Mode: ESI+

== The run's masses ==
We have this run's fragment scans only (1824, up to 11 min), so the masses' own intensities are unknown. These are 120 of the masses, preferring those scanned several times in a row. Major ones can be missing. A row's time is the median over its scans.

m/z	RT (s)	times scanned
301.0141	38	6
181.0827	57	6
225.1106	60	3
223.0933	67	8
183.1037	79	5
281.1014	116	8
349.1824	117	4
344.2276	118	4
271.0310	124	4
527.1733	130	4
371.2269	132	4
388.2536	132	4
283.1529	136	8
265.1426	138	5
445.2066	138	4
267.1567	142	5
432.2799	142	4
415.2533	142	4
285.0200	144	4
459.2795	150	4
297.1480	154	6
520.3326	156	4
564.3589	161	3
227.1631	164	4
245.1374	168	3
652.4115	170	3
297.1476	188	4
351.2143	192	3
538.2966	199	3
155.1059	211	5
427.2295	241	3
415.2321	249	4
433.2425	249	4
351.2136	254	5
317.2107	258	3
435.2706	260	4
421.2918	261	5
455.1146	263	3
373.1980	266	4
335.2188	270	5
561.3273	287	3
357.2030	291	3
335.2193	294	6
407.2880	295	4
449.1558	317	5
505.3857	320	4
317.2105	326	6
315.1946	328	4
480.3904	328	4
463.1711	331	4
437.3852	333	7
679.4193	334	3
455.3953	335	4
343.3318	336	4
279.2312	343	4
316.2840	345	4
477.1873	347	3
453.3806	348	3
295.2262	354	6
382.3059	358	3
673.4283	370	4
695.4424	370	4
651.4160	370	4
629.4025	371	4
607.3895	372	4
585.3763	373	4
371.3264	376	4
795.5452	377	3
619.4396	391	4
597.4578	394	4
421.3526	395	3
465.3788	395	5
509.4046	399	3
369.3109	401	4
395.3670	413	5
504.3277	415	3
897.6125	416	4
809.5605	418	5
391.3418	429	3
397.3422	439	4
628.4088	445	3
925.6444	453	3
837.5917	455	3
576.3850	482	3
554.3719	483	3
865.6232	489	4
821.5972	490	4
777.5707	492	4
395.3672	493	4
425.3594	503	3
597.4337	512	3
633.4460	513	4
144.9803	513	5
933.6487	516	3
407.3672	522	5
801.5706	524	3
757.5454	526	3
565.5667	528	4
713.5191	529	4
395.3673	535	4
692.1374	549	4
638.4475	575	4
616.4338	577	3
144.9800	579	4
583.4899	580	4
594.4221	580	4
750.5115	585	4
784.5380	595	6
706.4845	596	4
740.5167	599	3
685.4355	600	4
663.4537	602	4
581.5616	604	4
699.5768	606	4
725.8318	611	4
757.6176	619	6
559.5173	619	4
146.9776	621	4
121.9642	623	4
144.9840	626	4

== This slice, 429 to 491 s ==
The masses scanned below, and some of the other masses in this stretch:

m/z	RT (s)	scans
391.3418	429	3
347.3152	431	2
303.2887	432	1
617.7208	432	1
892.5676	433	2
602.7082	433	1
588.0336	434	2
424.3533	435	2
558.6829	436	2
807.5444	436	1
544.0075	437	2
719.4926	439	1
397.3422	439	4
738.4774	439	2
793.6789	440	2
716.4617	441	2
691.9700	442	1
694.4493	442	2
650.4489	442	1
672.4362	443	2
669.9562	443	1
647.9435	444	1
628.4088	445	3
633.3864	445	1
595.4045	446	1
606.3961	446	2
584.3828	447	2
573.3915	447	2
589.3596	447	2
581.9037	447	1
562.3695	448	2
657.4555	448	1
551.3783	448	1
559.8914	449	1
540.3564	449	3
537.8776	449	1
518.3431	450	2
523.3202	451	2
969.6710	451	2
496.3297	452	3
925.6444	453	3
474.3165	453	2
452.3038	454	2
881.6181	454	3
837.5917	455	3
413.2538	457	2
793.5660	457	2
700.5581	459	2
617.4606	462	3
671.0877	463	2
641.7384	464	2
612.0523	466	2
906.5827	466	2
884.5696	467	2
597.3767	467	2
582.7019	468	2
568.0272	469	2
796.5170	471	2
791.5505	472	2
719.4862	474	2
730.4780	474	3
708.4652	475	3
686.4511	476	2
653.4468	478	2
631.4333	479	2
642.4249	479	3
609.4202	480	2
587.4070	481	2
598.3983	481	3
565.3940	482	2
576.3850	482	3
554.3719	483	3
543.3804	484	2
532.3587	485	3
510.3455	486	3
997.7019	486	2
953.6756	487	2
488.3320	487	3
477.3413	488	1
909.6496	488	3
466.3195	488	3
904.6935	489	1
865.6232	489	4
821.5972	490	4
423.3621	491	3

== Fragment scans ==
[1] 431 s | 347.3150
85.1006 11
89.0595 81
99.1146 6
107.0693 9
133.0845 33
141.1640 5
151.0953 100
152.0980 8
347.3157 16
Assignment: Ion C20H43O4+, likely [M+H]+ of C20H42O4; structure open. This scan alone may not settle the call. Confidence 0.85.
Possible structures for C20H42O4 [M+H]+ (probability): 2-[2-(2-tetradecoxyethoxy)ethoxy]ethanol, CCCCCCCCCCCCCCOCCOCCOCCO (0.34); 2-[2-(2-tetradecan-5-yloxyethoxy)ethoxy]ethanol, CCCCCCCCCC(CCCC)OCCOCCOCCO (0.03); other (0.63)
Assigned peaks: 347.3157: precursor; 151.0953: C6H15O4+; 141.1640: C10H21+; 107.0693: C4H11O3+; 85.1006: C6H13+

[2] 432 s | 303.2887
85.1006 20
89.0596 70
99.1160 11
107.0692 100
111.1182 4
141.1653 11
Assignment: Ion formula probably C18H39O3+. This scan alone may not settle the call. Confidence 0.77.
Possible structures for C18H38O3 [M+H]+ (probability): 2-(2-tetradecoxyethoxy)ethanol, CCCCCCCCCCCCCCOCCOCCO (0.10); 2-methoxy-3-tetradecoxypropan-1-ol, CCCCCCCCCCCCCCOCC(CO)OC (0.06); 2-(2-tetradecan-4-yloxyethoxy)ethanol, CCCCCCCCCCC(CCC)OCCOCCO (0.05); 2-(2-tetradecan-7-yloxyethoxy)ethanol, CCCCCCCC(CCCCCC)OCCOCCO (0.03); 2-[2-(8-ethyldodecan-6-yloxy)ethoxy]ethanol, CCCCCC(CC(CC)CCCC)OCCOCCO (0.03); other (0.73)
Assigned peaks: 107.0692: C4H11O3+; 99.1160: C7H15+; 85.1006: C6H13+

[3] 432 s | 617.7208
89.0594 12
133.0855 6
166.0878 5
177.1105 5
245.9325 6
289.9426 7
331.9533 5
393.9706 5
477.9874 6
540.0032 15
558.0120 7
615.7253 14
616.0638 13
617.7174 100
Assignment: Reads as inorganic or metal-containing ion. This scan alone may not settle the call. Confidence 0.78.

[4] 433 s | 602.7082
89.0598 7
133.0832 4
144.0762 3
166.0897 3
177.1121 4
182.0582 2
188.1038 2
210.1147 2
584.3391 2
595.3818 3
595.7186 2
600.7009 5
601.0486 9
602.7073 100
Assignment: Fragments with one fitting formula: 144.0762 C5H10N3O2+, 89.0598 C4H9O2+.

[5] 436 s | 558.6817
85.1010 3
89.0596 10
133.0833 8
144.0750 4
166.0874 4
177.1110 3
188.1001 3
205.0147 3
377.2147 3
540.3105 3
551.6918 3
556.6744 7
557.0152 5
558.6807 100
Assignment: Fragments with one fitting formula: 89.0596 C4H9O2+, 85.1010 C6H13+.

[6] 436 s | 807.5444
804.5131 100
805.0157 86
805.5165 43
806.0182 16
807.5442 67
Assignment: Ion formula probably C40H80NaO14+. This ion alone may not settle the call.

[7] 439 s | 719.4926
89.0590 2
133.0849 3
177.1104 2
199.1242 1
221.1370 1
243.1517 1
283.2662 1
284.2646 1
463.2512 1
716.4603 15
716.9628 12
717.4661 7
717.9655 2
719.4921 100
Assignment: Ion formula probably C36H72NaO12+.

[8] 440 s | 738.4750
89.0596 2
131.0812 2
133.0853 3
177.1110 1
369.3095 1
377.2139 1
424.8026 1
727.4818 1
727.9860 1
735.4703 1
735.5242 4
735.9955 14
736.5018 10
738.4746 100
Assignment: Fragments with one fitting formula: 131.0812 C5H11N2O2+, 89.0596 C4H9O2+.

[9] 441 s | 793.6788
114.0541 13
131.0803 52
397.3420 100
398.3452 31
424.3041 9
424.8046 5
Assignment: Ion formula probably C46H89N4O6+. This ion alone may not settle the call. Confidence 0.59.
Assigned peaks: 424.3041: C24H42NO5+; 397.3420: C23H45N2O3+; 131.0803: C5H11N2O2+; 114.0541: C5H8NO2+

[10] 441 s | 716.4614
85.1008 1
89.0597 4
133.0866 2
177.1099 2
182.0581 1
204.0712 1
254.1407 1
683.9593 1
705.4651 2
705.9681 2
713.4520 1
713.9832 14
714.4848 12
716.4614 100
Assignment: Ion formula probably C34H70NO12S+. This scan alone may not settle the call.

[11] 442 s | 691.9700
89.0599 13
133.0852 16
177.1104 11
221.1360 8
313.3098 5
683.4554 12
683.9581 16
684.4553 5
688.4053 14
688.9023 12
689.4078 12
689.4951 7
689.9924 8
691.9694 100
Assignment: Fragments with one fitting formula: 89.0599 C4H9O2+.

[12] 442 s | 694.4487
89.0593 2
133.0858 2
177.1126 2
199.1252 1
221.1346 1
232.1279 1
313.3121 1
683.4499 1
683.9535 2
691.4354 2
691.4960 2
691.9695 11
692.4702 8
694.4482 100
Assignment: Fragments with one fitting formula: 133.0858 C6H13O3+, 89.0593 C4H9O2+.

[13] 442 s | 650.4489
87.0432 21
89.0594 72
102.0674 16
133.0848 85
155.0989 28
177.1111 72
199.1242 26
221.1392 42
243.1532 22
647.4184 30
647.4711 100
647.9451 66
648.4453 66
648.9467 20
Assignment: Fragments with one fitting formula: 89.0594 C4H9O2+, 87.0432 C4H7O2+.

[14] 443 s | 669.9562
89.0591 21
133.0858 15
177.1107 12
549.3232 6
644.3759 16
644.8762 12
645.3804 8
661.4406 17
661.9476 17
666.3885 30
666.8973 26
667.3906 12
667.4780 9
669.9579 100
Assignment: Fragments with one fitting formula: 133.0858 C6H13O3+, 89.0591 C4H9O2+.

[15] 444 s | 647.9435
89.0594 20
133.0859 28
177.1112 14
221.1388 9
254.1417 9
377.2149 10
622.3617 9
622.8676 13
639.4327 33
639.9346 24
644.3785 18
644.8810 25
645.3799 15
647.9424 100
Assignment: Fragments with one fitting formula: 133.0859 C6H13O3+, 89.0594 C4H9O2+.

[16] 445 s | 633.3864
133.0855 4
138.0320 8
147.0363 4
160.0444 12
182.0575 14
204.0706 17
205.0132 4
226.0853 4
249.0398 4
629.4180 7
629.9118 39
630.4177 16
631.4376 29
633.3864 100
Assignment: Fragments with one fitting formula: 133.0855 C6H13O3+.

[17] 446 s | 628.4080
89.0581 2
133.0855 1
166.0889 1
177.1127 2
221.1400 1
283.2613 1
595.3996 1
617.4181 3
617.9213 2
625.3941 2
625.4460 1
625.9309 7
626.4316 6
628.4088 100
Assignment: Ion formula probably C30H62NO10S+. This scan alone may not settle the call.

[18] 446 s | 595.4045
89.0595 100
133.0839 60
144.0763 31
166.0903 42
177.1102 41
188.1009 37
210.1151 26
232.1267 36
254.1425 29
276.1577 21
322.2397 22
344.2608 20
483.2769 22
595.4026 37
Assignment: Fragments with one fitting formula: 144.0763 C5H10N3O2+, 89.0595 C4H9O2+.

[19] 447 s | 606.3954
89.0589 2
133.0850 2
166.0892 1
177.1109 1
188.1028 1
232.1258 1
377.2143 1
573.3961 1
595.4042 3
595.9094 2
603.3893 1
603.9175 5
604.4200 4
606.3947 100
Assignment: Fragments with one fitting formula: 89.0589 C4H9O2+.

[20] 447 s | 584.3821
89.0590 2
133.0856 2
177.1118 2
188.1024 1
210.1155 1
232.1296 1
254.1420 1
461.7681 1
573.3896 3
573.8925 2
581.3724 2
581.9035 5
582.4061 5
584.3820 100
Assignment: Fragments with one fitting formula: 133.0856 C6H13O3+, 89.0590 C4H9O2+.

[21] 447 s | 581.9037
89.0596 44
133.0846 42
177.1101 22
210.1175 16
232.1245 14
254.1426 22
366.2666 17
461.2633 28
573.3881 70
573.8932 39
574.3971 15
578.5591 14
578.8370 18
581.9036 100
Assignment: Fragments with one fitting formula: 89.0596 C4H9O2+.

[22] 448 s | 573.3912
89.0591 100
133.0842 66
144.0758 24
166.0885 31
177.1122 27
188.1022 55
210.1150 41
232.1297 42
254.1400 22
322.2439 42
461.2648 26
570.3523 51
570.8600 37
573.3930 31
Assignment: Fragments with one fitting formula: 144.0758 C5H10N3O2+, 89.0591 C4H9O2+.

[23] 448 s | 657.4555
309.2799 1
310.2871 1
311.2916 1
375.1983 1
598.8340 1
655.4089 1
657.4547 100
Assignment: Ion formula probably C34H66NaO10+. This scan alone may not settle the call.

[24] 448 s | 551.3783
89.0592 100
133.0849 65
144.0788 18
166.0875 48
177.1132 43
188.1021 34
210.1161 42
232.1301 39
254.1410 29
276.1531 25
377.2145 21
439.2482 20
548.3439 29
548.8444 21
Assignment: Fragments with one fitting formula: 89.0592 C4H9O2+.

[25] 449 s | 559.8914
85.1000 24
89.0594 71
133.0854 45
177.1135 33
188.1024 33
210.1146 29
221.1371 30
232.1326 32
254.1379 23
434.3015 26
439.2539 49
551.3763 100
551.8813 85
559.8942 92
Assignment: Fragments with one fitting formula: 89.0594 C4H9O2+.

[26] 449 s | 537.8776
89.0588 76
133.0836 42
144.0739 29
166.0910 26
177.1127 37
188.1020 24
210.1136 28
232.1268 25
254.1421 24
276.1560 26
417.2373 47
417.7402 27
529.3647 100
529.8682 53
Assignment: Fragments with one fitting formula: 89.0588 C4H9O2+.

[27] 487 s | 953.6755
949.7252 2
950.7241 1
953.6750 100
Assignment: Ion formula probably C48H98NaO16+. This ion alone may not settle the call.

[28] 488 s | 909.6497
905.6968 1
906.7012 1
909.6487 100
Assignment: Ion formula probably C46H94NaO15+. This ion alone may not settle the call.

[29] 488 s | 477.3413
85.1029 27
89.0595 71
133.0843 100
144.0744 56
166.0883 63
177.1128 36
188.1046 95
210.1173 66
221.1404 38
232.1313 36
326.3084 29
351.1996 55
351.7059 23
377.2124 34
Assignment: Fragments with one fitting formula: 89.0595 C4H9O2+.

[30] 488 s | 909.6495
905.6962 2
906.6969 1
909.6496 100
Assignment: Ion formula probably C46H94NaO15+. This ion alone may not settle the call.

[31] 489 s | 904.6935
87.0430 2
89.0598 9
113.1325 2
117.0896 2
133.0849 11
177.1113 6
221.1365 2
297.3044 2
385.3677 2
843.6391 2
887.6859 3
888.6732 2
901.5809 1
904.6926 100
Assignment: Ion formula probably C46H98NO15+. Confidence 0.69.
Possible structures for C46H94O15 [M+NH4]+ (probability): CCCCCCCCCCCCCCCCCCOCCOCCOCCOCCOCCOCCOCCOCCOCCOCCOCCOCCOCCOCCO (0.53); other (0.47)
Assigned peaks: 904.6926: precursor; 843.6391: C44H91O14+; 385.3677: C24H49O3+; 177.1113: C8H17O4+; 133.0849: C6H13O3+; 113.1325: C8H17+; 89.0598: C4H9O2+; 87.0430: C4H7O2+

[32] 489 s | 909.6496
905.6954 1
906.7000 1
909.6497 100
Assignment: Ion formula probably C46H94NaO15+. This ion alone may not settle the call.

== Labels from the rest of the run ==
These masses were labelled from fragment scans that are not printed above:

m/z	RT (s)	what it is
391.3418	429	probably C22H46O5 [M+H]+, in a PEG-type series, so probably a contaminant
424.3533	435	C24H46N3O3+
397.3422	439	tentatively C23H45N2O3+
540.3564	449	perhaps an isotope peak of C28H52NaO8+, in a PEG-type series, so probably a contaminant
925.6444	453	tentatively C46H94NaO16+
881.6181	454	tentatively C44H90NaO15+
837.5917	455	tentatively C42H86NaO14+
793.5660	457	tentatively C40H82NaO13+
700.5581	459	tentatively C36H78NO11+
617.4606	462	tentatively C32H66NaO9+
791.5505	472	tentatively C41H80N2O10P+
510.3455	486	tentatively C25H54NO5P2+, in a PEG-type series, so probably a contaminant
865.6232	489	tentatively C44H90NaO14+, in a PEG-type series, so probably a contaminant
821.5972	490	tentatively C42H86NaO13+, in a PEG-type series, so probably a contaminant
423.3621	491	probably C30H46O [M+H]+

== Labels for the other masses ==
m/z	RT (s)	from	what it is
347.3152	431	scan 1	probably C20H42O4 [M+H]+, in a PEG-type series, so probably a contaminant
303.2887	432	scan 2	tentatively C18H39O3+, in a PEG-type series, so probably a contaminant
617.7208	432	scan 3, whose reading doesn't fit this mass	not assigned
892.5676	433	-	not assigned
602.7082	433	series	probably a PEG-type polymer or detergent, in a series with steps of C2H4O
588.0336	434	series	probably a PEG-type polymer or detergent, in a series with steps of C2H4O
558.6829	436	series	probably a PEG-type polymer or detergent, in a series with steps of C2H4O
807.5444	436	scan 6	tentatively C40H80NaO14+
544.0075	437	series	probably a PEG-type polymer or detergent, in a series with steps of C2H4O
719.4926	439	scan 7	tentatively C36H72NaO12+
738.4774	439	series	probably a PEG-type polymer or detergent, in a series with steps of C2H4O
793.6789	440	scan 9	tentatively C46H89N4O6+
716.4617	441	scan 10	tentatively C34H70NO12S+, in a PEG-type series, so probably a contaminant
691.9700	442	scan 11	not assigned
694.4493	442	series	probably a PEG-type polymer or detergent, in a series with steps of C2H4O
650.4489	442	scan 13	not assigned
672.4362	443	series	probably a PEG-type polymer or detergent, in a series with steps of C2H4O
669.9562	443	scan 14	not assigned
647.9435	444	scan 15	not assigned
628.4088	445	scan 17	tentatively C30H62NO10S+, in a PEG-type series, so probably a contaminant
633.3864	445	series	probably a PEG-type polymer or detergent, in a series with steps of C2H4O
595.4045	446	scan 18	not assigned
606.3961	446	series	probably a PEG-type polymer or detergent, in a series with steps of C2H4O
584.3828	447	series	probably a PEG-type polymer or detergent, in a series with steps of C2H4O
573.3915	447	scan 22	not assigned
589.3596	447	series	probably a PEG-type polymer or detergent, in a series with steps of C2H4O
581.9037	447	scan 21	not assigned
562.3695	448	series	probably a PEG-type polymer or detergent, in a series with steps of C2H4O
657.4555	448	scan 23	tentatively C34H66NaO10+
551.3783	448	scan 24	not assigned
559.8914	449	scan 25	not assigned
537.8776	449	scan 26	not assigned
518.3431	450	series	probably a PEG-type polymer or detergent, in a series with steps of C2H4O
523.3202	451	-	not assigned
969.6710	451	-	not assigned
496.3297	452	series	probably a PEG-type polymer or detergent, in a series with steps of C2H4O
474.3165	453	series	probably a PEG-type polymer or detergent, in a series with steps of C2H4O
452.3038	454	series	probably a PEG-type polymer or detergent, in a series with steps of C2H4O
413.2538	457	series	probably a PEG-type polymer or detergent, in a series with steps of C2H4O
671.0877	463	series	probably a PEG-type polymer or detergent, in a series with steps of C2H4O
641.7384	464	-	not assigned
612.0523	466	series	probably a PEG-type polymer or detergent, in a series with steps of C2H4O
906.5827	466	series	probably a PEG-type polymer or detergent, in a series with steps of C2H4O
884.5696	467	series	probably a PEG-type polymer or detergent, in a series with steps of C2H4O
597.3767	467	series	probably a PEG-type polymer or detergent, in a series with steps of C2H4O
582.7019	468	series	probably a PEG-type polymer or detergent, in a series with steps of C2H4O
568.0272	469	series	probably a PEG-type polymer or detergent, in a series with steps of C2H4O
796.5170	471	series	probably a PEG-type polymer or detergent, in a series with steps of C2H4O
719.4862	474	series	probably a PEG-type polymer or detergent, in a series with steps of C2H4O
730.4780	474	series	probably a PEG-type polymer or detergent, in a series with steps of C2H4O
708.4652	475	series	probably a PEG-type polymer or detergent, in a series with steps of C2H4O
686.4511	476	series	probably a PEG-type polymer or detergent, in a series with steps of C2H4O
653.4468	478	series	probably a PEG-type polymer or detergent, in a series with steps of C2H4O
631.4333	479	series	probably a PEG-type polymer or detergent, in a series with steps of C2H4O
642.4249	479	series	probably a PEG-type polymer or detergent, in a series with steps of C2H4O
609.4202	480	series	probably a PEG-type polymer or detergent, in a series with steps of C2H4O
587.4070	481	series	probably a PEG-type polymer or detergent, in a series with steps of C2H4O
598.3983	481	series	probably a PEG-type polymer or detergent, in a series with steps of C2H4O
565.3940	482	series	probably a PEG-type polymer or detergent, in a series with steps of C2H4O
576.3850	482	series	probably a PEG-type polymer or detergent, in a series with steps of C2H4O
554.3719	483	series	probably a PEG-type polymer or detergent, in a series with steps of C2H4O
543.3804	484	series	probably a PEG-type polymer or detergent, in a series with steps of C2H4O
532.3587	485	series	probably a PEG-type polymer or detergent, in a series with steps of C2H4O
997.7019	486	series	probably a PEG-type polymer or detergent, in a series with steps of C2H4O
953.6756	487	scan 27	tentatively C48H98NaO16+, in a PEG-type series, so probably a contaminant
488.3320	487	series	probably a PEG-type polymer or detergent, in a series with steps of C2H4O
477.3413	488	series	probably a PEG-type polymer or detergent, in a series with steps of C2H4O
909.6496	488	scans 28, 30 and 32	tentatively C46H94NaO15+, in a PEG-type series, so probably a contaminant
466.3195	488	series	probably a PEG-type polymer or detergent, in a series with steps of C2H4O
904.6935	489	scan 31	tentatively C46H98NO15+